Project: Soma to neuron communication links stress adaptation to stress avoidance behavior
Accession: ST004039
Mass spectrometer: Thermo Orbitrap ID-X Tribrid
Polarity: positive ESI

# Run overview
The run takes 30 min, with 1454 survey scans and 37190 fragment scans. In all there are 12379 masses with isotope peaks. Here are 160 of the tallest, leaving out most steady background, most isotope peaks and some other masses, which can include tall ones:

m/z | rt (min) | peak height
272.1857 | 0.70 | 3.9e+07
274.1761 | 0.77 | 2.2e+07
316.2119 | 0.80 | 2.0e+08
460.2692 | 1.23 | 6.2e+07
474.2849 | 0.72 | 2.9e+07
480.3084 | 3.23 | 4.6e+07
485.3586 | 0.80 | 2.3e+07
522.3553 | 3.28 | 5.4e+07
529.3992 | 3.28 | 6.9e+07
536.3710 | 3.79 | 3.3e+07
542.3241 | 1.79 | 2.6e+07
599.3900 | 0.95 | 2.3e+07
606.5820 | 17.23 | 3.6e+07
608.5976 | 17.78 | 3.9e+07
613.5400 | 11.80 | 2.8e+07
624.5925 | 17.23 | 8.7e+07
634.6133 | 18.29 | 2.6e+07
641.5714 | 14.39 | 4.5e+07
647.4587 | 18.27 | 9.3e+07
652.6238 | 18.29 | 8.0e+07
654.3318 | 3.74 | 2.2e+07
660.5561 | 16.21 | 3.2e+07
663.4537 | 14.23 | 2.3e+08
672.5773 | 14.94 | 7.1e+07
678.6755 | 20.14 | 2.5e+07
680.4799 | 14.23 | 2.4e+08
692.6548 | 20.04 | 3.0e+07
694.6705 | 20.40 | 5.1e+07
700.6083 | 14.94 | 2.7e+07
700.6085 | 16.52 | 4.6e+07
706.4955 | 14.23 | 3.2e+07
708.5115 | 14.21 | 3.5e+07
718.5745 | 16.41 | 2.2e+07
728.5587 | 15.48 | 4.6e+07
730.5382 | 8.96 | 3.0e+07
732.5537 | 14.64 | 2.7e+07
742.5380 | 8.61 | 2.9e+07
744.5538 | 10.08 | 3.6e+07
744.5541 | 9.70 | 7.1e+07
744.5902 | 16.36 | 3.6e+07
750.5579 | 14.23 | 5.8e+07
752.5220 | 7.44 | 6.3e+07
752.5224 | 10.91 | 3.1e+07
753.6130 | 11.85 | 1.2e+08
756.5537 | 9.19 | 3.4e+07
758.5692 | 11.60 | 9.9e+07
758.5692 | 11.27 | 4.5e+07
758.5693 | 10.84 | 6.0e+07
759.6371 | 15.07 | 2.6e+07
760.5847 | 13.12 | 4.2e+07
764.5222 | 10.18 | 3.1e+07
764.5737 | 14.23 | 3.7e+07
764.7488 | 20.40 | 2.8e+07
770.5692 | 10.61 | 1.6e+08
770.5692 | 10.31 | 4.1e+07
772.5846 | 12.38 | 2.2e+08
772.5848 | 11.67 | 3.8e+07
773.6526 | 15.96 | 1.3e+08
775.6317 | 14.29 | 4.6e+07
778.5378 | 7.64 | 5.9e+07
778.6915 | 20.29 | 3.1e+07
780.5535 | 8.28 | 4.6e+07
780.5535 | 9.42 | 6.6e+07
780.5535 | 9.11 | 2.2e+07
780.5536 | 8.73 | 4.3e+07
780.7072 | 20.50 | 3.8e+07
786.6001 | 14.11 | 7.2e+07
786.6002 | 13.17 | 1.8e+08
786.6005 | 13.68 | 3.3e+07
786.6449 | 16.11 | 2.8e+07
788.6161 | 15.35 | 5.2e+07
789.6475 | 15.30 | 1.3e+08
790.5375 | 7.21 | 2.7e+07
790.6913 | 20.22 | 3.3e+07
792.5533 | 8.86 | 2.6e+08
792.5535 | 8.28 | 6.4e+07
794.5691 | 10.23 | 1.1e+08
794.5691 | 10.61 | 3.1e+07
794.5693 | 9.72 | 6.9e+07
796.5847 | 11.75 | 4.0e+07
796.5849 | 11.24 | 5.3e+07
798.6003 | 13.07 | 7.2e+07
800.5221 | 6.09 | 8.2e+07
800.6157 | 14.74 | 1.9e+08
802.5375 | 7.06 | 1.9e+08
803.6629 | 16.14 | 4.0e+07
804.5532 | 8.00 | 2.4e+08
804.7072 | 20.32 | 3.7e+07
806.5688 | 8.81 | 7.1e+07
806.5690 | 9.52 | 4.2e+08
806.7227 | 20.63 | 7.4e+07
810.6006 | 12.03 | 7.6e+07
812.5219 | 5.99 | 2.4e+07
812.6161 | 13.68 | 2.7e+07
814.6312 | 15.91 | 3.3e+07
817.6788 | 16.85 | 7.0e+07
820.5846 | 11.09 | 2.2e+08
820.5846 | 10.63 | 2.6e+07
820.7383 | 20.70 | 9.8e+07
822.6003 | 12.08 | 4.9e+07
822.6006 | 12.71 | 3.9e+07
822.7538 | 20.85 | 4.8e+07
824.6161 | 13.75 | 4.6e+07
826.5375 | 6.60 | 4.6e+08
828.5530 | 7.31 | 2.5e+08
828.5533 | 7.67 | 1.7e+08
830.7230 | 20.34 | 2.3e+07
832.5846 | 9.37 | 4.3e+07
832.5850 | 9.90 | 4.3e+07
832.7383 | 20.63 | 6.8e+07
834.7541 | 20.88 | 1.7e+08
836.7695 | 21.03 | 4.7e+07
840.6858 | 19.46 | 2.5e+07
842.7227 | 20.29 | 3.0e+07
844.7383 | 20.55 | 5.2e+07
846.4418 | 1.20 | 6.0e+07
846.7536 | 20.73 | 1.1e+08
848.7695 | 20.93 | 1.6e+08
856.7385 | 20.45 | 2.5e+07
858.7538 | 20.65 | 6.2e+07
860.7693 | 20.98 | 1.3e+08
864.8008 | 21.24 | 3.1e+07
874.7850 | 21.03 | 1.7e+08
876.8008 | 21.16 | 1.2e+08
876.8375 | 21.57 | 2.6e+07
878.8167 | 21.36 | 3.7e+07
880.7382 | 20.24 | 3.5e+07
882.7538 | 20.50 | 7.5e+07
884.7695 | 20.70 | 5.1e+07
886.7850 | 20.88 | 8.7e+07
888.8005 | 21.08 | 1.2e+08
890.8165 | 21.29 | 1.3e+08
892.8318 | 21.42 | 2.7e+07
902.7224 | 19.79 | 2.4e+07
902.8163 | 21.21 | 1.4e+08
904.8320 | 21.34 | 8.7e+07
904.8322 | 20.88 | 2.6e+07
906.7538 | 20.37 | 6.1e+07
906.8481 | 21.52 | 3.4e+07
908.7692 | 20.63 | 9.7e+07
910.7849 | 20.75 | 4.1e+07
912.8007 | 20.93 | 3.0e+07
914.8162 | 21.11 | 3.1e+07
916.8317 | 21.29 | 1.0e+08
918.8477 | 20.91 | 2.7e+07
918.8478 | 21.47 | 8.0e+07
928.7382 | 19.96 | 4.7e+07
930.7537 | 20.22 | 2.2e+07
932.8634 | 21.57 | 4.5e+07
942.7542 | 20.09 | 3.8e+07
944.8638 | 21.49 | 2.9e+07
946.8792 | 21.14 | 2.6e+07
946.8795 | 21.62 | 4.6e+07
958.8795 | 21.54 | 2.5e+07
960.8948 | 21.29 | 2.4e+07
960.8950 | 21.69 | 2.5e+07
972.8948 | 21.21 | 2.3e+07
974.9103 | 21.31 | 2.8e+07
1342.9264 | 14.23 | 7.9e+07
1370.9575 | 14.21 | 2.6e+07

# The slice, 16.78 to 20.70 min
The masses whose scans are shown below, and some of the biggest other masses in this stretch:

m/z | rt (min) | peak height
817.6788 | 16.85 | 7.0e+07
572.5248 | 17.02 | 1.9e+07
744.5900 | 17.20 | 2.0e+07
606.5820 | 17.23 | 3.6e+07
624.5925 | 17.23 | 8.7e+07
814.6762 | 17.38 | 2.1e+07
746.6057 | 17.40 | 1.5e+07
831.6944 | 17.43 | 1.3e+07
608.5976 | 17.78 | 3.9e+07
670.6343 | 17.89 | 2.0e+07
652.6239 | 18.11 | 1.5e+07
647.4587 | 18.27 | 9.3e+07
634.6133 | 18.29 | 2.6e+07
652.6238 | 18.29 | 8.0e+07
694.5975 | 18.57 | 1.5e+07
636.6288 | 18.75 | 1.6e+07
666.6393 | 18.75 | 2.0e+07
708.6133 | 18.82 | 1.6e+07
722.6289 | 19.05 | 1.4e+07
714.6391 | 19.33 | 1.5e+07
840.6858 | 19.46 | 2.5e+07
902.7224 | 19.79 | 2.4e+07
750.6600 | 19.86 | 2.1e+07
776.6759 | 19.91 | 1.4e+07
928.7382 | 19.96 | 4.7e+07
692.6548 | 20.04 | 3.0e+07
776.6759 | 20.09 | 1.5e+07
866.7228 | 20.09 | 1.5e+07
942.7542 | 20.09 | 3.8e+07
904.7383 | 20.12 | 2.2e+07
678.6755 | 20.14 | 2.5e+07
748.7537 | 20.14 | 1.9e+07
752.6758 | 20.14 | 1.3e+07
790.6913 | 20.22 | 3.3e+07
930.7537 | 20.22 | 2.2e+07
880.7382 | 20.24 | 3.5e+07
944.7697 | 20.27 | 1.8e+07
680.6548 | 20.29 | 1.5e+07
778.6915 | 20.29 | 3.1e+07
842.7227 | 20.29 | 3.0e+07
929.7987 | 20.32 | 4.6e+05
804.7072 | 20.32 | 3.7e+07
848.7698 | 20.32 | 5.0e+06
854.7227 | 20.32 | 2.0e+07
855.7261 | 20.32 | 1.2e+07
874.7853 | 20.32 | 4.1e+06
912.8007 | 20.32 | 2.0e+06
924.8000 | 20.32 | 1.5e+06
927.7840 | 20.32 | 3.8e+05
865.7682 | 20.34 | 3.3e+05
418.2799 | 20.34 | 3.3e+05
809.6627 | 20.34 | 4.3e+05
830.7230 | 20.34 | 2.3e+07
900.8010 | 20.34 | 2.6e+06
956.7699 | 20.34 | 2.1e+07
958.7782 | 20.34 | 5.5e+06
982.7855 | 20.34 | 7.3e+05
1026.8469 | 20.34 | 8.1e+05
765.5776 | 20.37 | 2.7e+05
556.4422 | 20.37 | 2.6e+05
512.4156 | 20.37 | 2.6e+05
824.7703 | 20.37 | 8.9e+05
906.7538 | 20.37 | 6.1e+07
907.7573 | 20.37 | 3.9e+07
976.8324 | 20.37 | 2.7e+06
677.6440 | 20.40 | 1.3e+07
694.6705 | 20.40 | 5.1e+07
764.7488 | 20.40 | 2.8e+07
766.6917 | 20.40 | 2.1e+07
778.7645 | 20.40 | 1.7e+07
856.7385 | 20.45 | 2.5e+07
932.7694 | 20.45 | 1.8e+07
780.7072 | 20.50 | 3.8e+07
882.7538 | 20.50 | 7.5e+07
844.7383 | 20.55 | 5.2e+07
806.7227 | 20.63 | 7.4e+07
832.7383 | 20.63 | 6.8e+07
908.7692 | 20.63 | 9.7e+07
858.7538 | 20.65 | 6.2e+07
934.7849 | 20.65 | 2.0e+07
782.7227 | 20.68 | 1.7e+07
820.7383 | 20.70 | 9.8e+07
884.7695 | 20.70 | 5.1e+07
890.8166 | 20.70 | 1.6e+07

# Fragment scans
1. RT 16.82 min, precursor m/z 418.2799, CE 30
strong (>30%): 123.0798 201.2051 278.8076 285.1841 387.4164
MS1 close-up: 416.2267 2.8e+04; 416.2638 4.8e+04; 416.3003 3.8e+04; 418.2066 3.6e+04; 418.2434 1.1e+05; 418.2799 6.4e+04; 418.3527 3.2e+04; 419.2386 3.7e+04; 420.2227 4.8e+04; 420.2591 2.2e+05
Tentative composition C21H40NO7+. This ion alone may not settle the call. Some main peaks are unassigned, so the spectrum may be mixed. The spectrum may be mixed.

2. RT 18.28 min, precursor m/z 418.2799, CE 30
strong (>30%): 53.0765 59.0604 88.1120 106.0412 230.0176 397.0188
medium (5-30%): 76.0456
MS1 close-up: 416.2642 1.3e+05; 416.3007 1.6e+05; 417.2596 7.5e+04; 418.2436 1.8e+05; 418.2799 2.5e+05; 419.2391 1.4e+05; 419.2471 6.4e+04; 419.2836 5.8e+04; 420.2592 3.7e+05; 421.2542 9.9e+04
Tentative composition C21H40NO7+. This scan alone may not settle the call. Some main peaks are unassigned, so the spectrum may be mixed.

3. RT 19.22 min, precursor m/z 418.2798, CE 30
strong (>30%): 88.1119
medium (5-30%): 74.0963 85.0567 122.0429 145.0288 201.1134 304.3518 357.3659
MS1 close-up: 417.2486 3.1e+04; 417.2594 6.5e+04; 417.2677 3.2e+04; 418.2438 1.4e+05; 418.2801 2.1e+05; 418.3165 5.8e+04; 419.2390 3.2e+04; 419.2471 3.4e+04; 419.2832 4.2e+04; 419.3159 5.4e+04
Tentative composition C21H40NO7+. This scan alone may not settle the call.
Annotated peaks:
  m/z 145.0288 C9H5O2+
  m/z 88.1119 C5H14N+
  m/z 74.0963 C4H12N+

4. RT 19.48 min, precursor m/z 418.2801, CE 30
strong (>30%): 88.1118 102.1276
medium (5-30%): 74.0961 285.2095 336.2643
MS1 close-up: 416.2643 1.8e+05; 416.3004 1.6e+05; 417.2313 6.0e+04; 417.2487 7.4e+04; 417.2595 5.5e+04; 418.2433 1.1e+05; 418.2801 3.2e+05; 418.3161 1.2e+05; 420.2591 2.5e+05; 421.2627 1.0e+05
Tentative composition C21H40NO7+. This scan alone may not settle the call.
Annotated peaks:
  m/z 102.1276 C6H16N+
  m/z 88.1118 C5H14N+
  m/z 74.0961 C4H12N+

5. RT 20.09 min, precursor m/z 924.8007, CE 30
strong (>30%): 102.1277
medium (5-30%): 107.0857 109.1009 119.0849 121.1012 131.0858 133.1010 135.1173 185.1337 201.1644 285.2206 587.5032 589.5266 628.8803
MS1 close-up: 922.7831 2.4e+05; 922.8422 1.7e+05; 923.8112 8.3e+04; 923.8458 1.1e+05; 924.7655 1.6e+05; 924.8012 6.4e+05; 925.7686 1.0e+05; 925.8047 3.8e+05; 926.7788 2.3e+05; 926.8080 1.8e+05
Ion formula C59H106NO6+; adduct and structure open. Likely class: Glycerolipids.
Annotated peaks:
  m/z 587.5032 C38H67O4+
  m/z 285.2206 C20H29O+
  m/z 201.1644 C15H21+
  m/z 135.1173 C10H15+
  m/z 133.1010 C10H13+
  m/z 131.0858 C10H11+
  m/z 121.1012 C9H13+
  m/z 119.0849 C9H11+
  m/z 109.1009 C8H13+
  m/z 107.0857 C8H11+

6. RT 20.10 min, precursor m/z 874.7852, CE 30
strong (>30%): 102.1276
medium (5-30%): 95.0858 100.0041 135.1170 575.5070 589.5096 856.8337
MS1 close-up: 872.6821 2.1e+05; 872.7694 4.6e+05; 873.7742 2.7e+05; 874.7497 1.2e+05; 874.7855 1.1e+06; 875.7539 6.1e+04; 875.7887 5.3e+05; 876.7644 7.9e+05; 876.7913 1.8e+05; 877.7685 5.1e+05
Tentative composition C55H104NO6+.
Annotated peaks:
  m/z 135.1170 C10H15+
  m/z 102.1276 C6H16N+
  m/z 95.0858 C7H11+

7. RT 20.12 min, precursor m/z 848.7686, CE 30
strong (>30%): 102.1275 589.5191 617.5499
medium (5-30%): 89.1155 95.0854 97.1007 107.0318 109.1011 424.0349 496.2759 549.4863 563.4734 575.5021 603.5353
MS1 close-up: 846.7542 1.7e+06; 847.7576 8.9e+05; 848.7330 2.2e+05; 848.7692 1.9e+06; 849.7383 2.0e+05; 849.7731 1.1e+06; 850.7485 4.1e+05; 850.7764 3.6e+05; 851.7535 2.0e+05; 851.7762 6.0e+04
Tentative composition C53H102NO6+. Likely class: Glycerolipids.
Annotated peaks:
  m/z 617.5499 C40H73O4+
  m/z 603.5353 C39H71O4+
  m/z 589.5191 C38H69O4+
  m/z 575.5021 C37H67O4+
  m/z 549.4863 C35H65O4+
  m/z 109.1011 C8H13+
  m/z 97.1007 C7H13+
  m/z 95.0854 C7H11+

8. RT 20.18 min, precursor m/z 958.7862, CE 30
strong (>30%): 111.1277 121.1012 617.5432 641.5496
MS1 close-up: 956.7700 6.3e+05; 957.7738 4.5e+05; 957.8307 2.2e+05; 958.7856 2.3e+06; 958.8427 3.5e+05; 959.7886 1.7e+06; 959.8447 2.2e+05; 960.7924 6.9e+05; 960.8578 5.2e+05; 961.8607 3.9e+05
Tentative composition C62H104NO6+.

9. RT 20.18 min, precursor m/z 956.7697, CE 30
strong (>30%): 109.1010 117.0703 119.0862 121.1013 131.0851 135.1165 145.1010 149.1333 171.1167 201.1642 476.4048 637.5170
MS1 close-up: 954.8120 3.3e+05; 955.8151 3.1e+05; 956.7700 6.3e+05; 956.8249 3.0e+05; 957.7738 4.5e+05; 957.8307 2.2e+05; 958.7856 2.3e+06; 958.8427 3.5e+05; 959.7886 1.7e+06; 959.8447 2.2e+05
Likely formula C62H98O6 ([M+NH4]+, ion C62H102NO6+). Likely class: Glycerolipids.
Annotated peaks:
  m/z 637.5170 C42H69O4+
  m/z 201.1642 C15H21+
  m/z 171.1167 C13H15+
  m/z 145.1010 C11H13+
  m/z 135.1165 C10H15+
  m/z 131.0851 C10H11+
  m/z 121.1013 C9H13+
  m/z 119.0862 C9H11+
  m/z 117.0703 C9H9+
  m/z 109.1010 C8H13+

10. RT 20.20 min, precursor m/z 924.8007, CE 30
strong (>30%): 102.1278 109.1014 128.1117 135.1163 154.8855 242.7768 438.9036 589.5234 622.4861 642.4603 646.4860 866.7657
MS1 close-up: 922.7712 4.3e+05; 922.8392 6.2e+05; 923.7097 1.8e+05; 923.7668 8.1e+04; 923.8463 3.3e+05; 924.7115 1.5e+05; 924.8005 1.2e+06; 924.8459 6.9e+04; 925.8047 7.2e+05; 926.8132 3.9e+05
Tentative composition C59H106NO6+. This scan alone may not settle the call.

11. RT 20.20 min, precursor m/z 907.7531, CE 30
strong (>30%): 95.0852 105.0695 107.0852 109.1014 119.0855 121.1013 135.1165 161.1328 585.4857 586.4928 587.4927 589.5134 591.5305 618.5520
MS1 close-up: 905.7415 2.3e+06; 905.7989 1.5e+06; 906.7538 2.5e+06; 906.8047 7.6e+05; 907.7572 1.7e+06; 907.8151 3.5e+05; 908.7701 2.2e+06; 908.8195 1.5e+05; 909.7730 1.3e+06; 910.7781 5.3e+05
Small ions: 135.1165 C10H15+, 121.1013 C9H13+, 119.0855 C9H11+, 109.1014 C8H13+, 107.0852 C8H11+, 105.0695 C8H9+, 95.0852 C7H11+. Formula: undetermined. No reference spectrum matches.

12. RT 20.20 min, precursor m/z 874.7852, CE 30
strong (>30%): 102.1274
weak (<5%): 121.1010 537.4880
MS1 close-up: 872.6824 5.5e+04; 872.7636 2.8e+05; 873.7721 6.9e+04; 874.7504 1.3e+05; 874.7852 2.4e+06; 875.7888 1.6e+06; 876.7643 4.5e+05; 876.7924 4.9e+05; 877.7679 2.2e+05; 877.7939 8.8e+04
Ion formula C55H104NO6+; adduct and structure open.
Annotated peaks:
  m/z 537.4880 C34H65O4+

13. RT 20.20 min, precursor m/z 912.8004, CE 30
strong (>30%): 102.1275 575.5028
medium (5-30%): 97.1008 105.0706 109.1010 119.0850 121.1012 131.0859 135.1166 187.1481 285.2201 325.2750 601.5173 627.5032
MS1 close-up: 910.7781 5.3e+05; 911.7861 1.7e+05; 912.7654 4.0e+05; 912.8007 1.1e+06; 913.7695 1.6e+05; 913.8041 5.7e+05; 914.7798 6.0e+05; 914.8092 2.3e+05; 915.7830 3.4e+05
Tentative composition C58H106NO6+.
Annotated peaks:
  m/z 601.5173 C39H69O4+
  m/z 575.5028 C37H67O4+
  m/z 325.2750 C23H35N+•
  m/z 285.2201 C20H29O+
  m/z 187.1481 C14H19+
  m/z 135.1166 C10H15+
  m/z 131.0859 C10H11+
  m/z 121.1012 C9H13+
  m/z 119.0850 C9H11+
  m/z 109.1010 C8H13+
  m/z 105.0706 C8H9+
  m/z 97.1008 C7H13+

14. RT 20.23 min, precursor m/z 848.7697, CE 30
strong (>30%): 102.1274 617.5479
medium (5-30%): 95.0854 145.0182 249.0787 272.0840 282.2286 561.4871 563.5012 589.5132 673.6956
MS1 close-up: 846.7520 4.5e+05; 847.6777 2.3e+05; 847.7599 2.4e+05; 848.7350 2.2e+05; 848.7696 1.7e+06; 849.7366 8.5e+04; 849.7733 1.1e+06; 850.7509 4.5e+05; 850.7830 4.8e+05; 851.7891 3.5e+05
Tentative composition C53H102NO6+. Likely class: Glycerolipids.
Annotated peaks:
  m/z 617.5479 C40H73O4+
  m/z 563.5012 C36H67O4+
  m/z 561.4871 C36H65O4+
  m/z 95.0854 C7H11+

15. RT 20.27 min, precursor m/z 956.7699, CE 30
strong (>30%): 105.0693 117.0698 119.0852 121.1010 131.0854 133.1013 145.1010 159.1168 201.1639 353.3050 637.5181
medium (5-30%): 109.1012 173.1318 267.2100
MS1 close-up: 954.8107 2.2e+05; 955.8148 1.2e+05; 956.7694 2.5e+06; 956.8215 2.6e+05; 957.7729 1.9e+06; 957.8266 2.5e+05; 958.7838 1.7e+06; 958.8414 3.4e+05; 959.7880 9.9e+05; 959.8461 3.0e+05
Tentative composition C60H103NNaO6+. This ion alone may not settle the call.
Annotated peaks:
  m/z 637.5181 C42H69O4+
  m/z 353.3050 C22H41O3+
  m/z 267.2100 C20H27+
  m/z 201.1639 C15H21+
  m/z 173.1318 C13H17+
  m/z 159.1168 C12H15+
  m/z 145.1010 C11H13+
  m/z 133.1013 C10H13+
  m/z 131.0854 C10H11+
  m/z 121.1010 C9H13+
  m/z 119.0852 C9H11+
  m/z 117.0698 C9H9+
  m/z 109.1012 C8H13+
  m/z 105.0693 C8H9+

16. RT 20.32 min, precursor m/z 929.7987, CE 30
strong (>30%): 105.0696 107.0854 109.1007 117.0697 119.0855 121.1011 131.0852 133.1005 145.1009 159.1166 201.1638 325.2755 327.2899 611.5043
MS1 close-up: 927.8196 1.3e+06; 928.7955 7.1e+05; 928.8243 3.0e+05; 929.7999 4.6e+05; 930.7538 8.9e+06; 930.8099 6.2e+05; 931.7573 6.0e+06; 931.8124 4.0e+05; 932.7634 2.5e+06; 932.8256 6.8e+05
Small ions: 159.1166 C12H15+, 145.1009 C11H13+, 133.1005 C10H13+, 131.0852 C10H11+, 121.1011 C9H13+, 119.0855 C9H11+, 117.0697 C9H9+, 109.1007 C8H13+, 107.0854 C8H11+, 105.0696 C8H9+. Formula: undetermined. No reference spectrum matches.

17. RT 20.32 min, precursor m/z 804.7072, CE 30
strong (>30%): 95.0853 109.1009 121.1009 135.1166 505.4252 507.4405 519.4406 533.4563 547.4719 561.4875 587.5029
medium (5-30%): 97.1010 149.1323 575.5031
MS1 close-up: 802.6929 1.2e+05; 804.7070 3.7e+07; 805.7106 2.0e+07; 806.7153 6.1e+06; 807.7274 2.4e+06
Lipid: TG 47:3 (C50H90O6, [M+NH4]+).
Annotated peaks:
  m/z 587.5029 C38H67O4+
  m/z 575.5031 C37H67O4+
  m/z 561.4875 C36H65O4+
  m/z 547.4719 C35H63O4+
  m/z 533.4563 C34H61O4+
  m/z 519.4406 C33H59O4+
  m/z 507.4405 C32H59O4+
  m/z 505.4252 C32H57O4+
  m/z 149.1323 C11H17+
  m/z 135.1166 C10H15+
  m/z 121.1009 C9H13+
  m/z 109.1009 C8H13+
  m/z 97.1010 C7H13+
  m/z 95.0853 C7H11+

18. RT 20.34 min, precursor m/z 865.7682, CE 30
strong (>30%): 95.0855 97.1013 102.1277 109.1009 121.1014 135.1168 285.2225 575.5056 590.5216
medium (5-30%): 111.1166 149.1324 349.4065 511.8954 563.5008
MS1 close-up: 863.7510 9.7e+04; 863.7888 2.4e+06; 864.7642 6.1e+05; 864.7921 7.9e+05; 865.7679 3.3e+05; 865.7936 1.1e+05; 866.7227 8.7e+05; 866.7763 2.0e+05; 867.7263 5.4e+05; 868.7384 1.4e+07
Small ions: 149.1324 C11H17+, 135.1168 C10H15+, 121.1014 C9H13+, 111.1166 C8H15+, 109.1009 C8H13+, 102.1277 C6H16N+, 97.1013 C7H13+, 95.0855 C7H11+. Formula: undetermined. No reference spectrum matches.

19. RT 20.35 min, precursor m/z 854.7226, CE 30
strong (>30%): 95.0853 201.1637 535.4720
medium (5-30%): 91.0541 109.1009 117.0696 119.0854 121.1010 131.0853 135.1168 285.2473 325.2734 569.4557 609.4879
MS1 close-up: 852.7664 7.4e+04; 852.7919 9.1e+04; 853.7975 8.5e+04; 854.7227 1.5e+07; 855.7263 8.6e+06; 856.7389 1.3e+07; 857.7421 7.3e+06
triacylglycerol; TG 51:6; C54H92O6; [M+NH4]+.
Annotated peaks:
  m/z 609.4879 C40H65O4+
  m/z 569.4557 C37H61O4+
  m/z 535.4720 C34H63O4+
  m/z 325.2734 C20H37O3+
  m/z 201.1637 C15H21+
  m/z 135.1168 C10H15+
  m/z 131.0853 C10H11+
  m/z 121.1010 C9H13+
  m/z 119.0854 C9H11+
  m/z 117.0696 C9H9+
  m/z 109.1009 C8H13+
  m/z 95.0853 C7H11+
  m/z 91.0541 C7H7+

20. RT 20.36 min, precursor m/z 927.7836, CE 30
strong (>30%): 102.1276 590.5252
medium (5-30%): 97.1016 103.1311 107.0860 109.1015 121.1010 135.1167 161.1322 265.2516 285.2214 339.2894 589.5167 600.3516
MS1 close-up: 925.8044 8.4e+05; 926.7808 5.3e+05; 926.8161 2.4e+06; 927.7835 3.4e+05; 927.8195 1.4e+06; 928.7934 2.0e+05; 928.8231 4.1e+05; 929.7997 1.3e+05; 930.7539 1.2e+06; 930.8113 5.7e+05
Small ions: 161.1322 C12H17+, 135.1167 C10H15+, 121.1010 C9H13+, 109.1015 C8H13+, 102.1276 C6H16N+. Formula: undetermined. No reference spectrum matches. The spectrum may be mixed.

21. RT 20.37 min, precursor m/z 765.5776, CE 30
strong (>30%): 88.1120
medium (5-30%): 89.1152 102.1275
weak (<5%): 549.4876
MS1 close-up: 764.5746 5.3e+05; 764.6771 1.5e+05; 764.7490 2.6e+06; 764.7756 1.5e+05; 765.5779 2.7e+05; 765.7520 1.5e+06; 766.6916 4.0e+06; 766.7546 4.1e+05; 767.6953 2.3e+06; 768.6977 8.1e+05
Small ions: 102.1275 C6H16N+, 88.1120 C5H14N+. Formula: undetermined. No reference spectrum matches. The spectrum may be mixed.

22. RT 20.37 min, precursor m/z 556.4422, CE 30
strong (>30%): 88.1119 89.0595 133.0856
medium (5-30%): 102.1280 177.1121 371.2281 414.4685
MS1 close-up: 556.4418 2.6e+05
Ion formula C28H62NO9+; adduct and structure open. Likely class: Organooxygen compounds.
Annotated peaks:
  m/z 177.1121 C8H17O4+
  m/z 133.0856 C6H13O3+
  m/z 89.0595 C4H9O2+

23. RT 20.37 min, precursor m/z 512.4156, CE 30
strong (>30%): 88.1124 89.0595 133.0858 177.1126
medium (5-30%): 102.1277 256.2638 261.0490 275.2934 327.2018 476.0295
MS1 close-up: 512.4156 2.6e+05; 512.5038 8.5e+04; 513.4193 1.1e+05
Ion formula C26H58NO8+; adduct and structure open. Likely class: Organooxygen compounds.
Annotated peaks:
  m/z 256.2638 C16H34NO+
  m/z 177.1126 C8H17O4+
  m/z 133.0858 C6H13O3+
  m/z 89.0595 C4H9O2+

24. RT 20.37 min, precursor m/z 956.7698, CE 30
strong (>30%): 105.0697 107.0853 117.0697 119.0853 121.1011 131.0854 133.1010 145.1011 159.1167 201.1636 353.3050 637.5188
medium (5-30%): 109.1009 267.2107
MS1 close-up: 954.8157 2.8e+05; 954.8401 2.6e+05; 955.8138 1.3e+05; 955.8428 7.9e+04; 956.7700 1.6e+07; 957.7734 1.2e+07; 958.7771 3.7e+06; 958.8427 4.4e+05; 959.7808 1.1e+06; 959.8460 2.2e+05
Tentative composition C60H103NNaO6+. This ion alone may not settle the call.
Annotated peaks:
  m/z 637.5188 C42H69O4+
  m/z 353.3050 C22H41O3+
  m/z 267.2107 C20H27+
  m/z 201.1636 C15H21+
  m/z 159.1167 C12H15+
  m/z 145.1011 C11H13+
  m/z 133.1010 C10H13+
  m/z 131.0854 C10H11+
  m/z 121.1011 C9H13+
  m/z 119.0853 C9H11+
  m/z 117.0697 C9H9+
  m/z 109.1009 C8H13+
  m/z 107.0853 C8H11+
  m/z 105.0697 C8H9+

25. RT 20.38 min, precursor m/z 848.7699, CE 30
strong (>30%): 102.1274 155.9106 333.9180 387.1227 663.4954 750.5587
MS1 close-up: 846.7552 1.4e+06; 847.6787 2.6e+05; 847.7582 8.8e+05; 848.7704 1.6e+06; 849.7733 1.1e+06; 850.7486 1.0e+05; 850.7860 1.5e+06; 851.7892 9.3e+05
Tentative composition C53H102NO6+.

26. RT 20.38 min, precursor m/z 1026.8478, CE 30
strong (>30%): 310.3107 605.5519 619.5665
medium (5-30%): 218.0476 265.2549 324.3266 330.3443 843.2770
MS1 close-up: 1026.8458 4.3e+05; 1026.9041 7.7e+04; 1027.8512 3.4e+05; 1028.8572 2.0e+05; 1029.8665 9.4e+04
Tentative composition C67H112NO6+. This scan alone may not settle the call.
Annotated peaks:
  m/z 619.5665 C40H75O4+
  m/z 605.5519 C42H71NO+•
  m/z 310.3107 C20H40NO+

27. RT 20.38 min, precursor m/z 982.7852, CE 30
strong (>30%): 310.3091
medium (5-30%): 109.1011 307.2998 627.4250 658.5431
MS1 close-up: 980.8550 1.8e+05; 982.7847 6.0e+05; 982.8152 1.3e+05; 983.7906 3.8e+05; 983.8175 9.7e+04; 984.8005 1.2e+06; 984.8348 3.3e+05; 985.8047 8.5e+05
Tentative composition C62H105NNaO6+. This ion alone may not settle the call.
Annotated peaks:
  m/z 627.4250 C39H58NNaO4+•
  m/z 310.3091 C20H40NO+
  m/z 307.2998 C21H39O+
  m/z 109.1011 C8H13+

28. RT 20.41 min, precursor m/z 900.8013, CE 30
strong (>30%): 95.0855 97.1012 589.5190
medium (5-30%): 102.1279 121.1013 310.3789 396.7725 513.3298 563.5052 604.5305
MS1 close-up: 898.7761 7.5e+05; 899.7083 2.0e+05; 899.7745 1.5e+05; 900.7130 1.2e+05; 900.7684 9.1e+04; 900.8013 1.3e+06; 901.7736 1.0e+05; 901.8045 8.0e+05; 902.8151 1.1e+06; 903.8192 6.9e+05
Ion formula C57H106NO6+; adduct and structure open.
Annotated peaks:
  m/z 604.5305 C38H70NO4+
  m/z 589.5190 C38H69O4+
  m/z 121.1013 C9H13+
  m/z 97.1012 C7H13+
  m/z 95.0855 C7H11+

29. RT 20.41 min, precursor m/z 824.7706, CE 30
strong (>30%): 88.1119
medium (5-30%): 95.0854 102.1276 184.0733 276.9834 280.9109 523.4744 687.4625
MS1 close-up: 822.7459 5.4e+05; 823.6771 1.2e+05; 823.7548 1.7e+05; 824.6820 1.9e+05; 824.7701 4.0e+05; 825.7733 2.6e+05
Ion formula C51H102NO6+; adduct and structure open.
Annotated peaks:
  m/z 102.1276 C6H16N+
  m/z 95.0854 C7H11+
  m/z 88.1119 C5H14N+

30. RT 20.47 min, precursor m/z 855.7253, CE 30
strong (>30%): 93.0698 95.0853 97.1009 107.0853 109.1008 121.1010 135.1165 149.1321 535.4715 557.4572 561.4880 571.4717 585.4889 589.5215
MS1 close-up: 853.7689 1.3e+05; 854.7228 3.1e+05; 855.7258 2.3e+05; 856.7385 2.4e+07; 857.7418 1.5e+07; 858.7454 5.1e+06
Tentative composition C54H96NO6+. Likely class: Glycerolipids. What was isolated is the M+1 isotope of that ion.

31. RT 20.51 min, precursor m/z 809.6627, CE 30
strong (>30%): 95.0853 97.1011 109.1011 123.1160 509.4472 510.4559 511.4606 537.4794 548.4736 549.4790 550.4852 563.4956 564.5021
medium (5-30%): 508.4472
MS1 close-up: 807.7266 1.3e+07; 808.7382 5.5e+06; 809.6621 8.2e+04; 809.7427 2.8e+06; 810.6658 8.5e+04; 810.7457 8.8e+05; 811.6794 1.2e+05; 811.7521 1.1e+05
Comes out with scan 17, and together they fit one molecule, C50H90O6, as [M+NH4]+ there and [M+Na]+ here. The ion is then C50H90NaO6+.

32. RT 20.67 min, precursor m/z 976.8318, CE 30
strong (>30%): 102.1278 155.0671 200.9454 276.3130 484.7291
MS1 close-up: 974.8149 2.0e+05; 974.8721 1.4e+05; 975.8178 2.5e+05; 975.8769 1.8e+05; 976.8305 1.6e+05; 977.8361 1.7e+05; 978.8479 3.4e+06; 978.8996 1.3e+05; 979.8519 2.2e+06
Tentative composition C63H110NO6+. Some main peaks are unassigned, so the spectrum may be mixed.

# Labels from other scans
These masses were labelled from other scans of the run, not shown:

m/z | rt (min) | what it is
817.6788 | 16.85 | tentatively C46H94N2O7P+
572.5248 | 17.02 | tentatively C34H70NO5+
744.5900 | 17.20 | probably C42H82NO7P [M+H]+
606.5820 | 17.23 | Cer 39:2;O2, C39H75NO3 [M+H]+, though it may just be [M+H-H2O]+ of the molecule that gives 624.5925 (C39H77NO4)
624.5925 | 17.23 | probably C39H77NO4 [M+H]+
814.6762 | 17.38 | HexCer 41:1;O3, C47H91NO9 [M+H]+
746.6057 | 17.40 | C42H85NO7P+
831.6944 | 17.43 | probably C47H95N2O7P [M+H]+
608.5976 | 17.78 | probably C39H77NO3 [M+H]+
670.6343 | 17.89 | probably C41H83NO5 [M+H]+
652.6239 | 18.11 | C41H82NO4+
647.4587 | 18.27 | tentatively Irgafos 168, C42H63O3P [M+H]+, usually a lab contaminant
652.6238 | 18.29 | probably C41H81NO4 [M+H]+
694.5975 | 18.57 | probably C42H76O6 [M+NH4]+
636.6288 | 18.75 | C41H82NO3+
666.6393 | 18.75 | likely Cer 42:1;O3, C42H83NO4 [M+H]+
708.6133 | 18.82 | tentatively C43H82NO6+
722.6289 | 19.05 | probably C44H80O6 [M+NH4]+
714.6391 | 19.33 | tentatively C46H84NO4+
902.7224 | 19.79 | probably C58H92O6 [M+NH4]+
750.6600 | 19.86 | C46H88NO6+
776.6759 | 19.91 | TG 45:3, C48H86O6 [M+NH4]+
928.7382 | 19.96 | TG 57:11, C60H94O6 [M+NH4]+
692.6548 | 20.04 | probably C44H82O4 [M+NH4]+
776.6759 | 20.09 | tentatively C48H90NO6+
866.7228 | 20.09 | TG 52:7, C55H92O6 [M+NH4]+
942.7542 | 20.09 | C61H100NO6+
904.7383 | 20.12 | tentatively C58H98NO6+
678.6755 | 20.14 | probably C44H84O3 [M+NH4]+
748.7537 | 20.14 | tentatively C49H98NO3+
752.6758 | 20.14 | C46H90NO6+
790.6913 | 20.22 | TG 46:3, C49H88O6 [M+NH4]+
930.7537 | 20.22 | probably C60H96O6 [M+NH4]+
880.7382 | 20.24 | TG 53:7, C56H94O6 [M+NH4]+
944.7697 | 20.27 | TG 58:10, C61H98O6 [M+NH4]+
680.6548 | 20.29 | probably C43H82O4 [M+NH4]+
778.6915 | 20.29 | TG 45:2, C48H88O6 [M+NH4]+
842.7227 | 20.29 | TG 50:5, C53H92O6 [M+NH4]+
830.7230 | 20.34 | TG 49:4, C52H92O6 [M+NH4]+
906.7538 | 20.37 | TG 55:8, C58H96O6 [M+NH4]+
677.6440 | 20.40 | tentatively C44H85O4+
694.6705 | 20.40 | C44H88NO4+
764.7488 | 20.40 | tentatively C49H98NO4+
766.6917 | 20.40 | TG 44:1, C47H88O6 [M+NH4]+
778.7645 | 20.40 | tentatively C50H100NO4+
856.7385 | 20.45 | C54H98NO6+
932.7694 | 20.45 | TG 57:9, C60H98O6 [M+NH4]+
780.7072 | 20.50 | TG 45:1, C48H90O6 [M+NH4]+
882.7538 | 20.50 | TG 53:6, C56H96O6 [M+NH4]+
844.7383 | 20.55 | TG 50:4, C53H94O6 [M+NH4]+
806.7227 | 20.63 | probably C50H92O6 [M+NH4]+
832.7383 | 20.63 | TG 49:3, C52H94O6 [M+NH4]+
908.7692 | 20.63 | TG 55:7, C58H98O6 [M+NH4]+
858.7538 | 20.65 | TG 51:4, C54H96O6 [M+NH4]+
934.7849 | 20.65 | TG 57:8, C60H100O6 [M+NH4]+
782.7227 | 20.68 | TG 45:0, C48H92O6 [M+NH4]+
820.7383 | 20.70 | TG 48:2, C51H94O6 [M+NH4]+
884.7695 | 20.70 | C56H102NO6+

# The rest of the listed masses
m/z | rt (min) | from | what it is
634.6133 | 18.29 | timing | probably [M+H-H2O]+ of the molecule that gives 652.6238 (C41H81NO4)
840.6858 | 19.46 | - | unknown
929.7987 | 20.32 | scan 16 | unknown
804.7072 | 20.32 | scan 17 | TG 47:3, C50H90O6 [M+NH4]+
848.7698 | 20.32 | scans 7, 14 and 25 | tentatively C53H102NO6+
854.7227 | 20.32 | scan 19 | TG 51:6, C54H92O6 [M+NH4]+
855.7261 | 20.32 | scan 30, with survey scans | probably an isotope peak of 854.7227
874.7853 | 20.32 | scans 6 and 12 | tentatively C55H104NO6+
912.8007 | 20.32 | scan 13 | tentatively C58H106NO6+
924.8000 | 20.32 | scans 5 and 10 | C59H106NO6+
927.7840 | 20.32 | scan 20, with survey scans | probably an isotope peak of 926.7807
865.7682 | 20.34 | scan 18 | unknown
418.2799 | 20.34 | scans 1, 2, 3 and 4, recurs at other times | tentatively C21H40NO7+ (the spectrum may be mixed) (perhaps background, or a peak's tail)
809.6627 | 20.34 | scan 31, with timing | probably [M+Na]+ of the molecule that gives 804.7072 (TG 47:3)
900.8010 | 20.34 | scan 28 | C57H106NO6+
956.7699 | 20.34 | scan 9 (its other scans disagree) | probably C62H98O6 [M+NH4]+
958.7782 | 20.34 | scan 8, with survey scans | probably an isotope peak of 956.7699, and not the ion that its scan alone suggests
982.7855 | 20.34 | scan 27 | tentatively C62H105NNaO6+
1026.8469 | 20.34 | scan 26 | tentatively C67H112NO6+
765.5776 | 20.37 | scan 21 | unknown
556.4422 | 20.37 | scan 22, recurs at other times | C28H62NO9+ (perhaps background, or a peak's tail)
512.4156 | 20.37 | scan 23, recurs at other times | C26H58NO8+ (perhaps background, or a peak's tail)
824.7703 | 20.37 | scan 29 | C51H102NO6+
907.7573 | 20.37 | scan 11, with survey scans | probably an isotope peak of 906.7538
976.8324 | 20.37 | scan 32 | tentatively C63H110NO6+ (the spectrum may be mixed)
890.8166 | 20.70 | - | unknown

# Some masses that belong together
- At 18.29 min, 2 masses probably come from one molecule, C41H81NO4: 652.6238 [M+H]+ and 634.6133 [M+H-H2O]+.
- At 20.32 min, 2 masses probably come from one molecule, TG 47:3 (C50H90O6): 804.7072 [M+NH4]+ and 809.6627 [M+Na]+.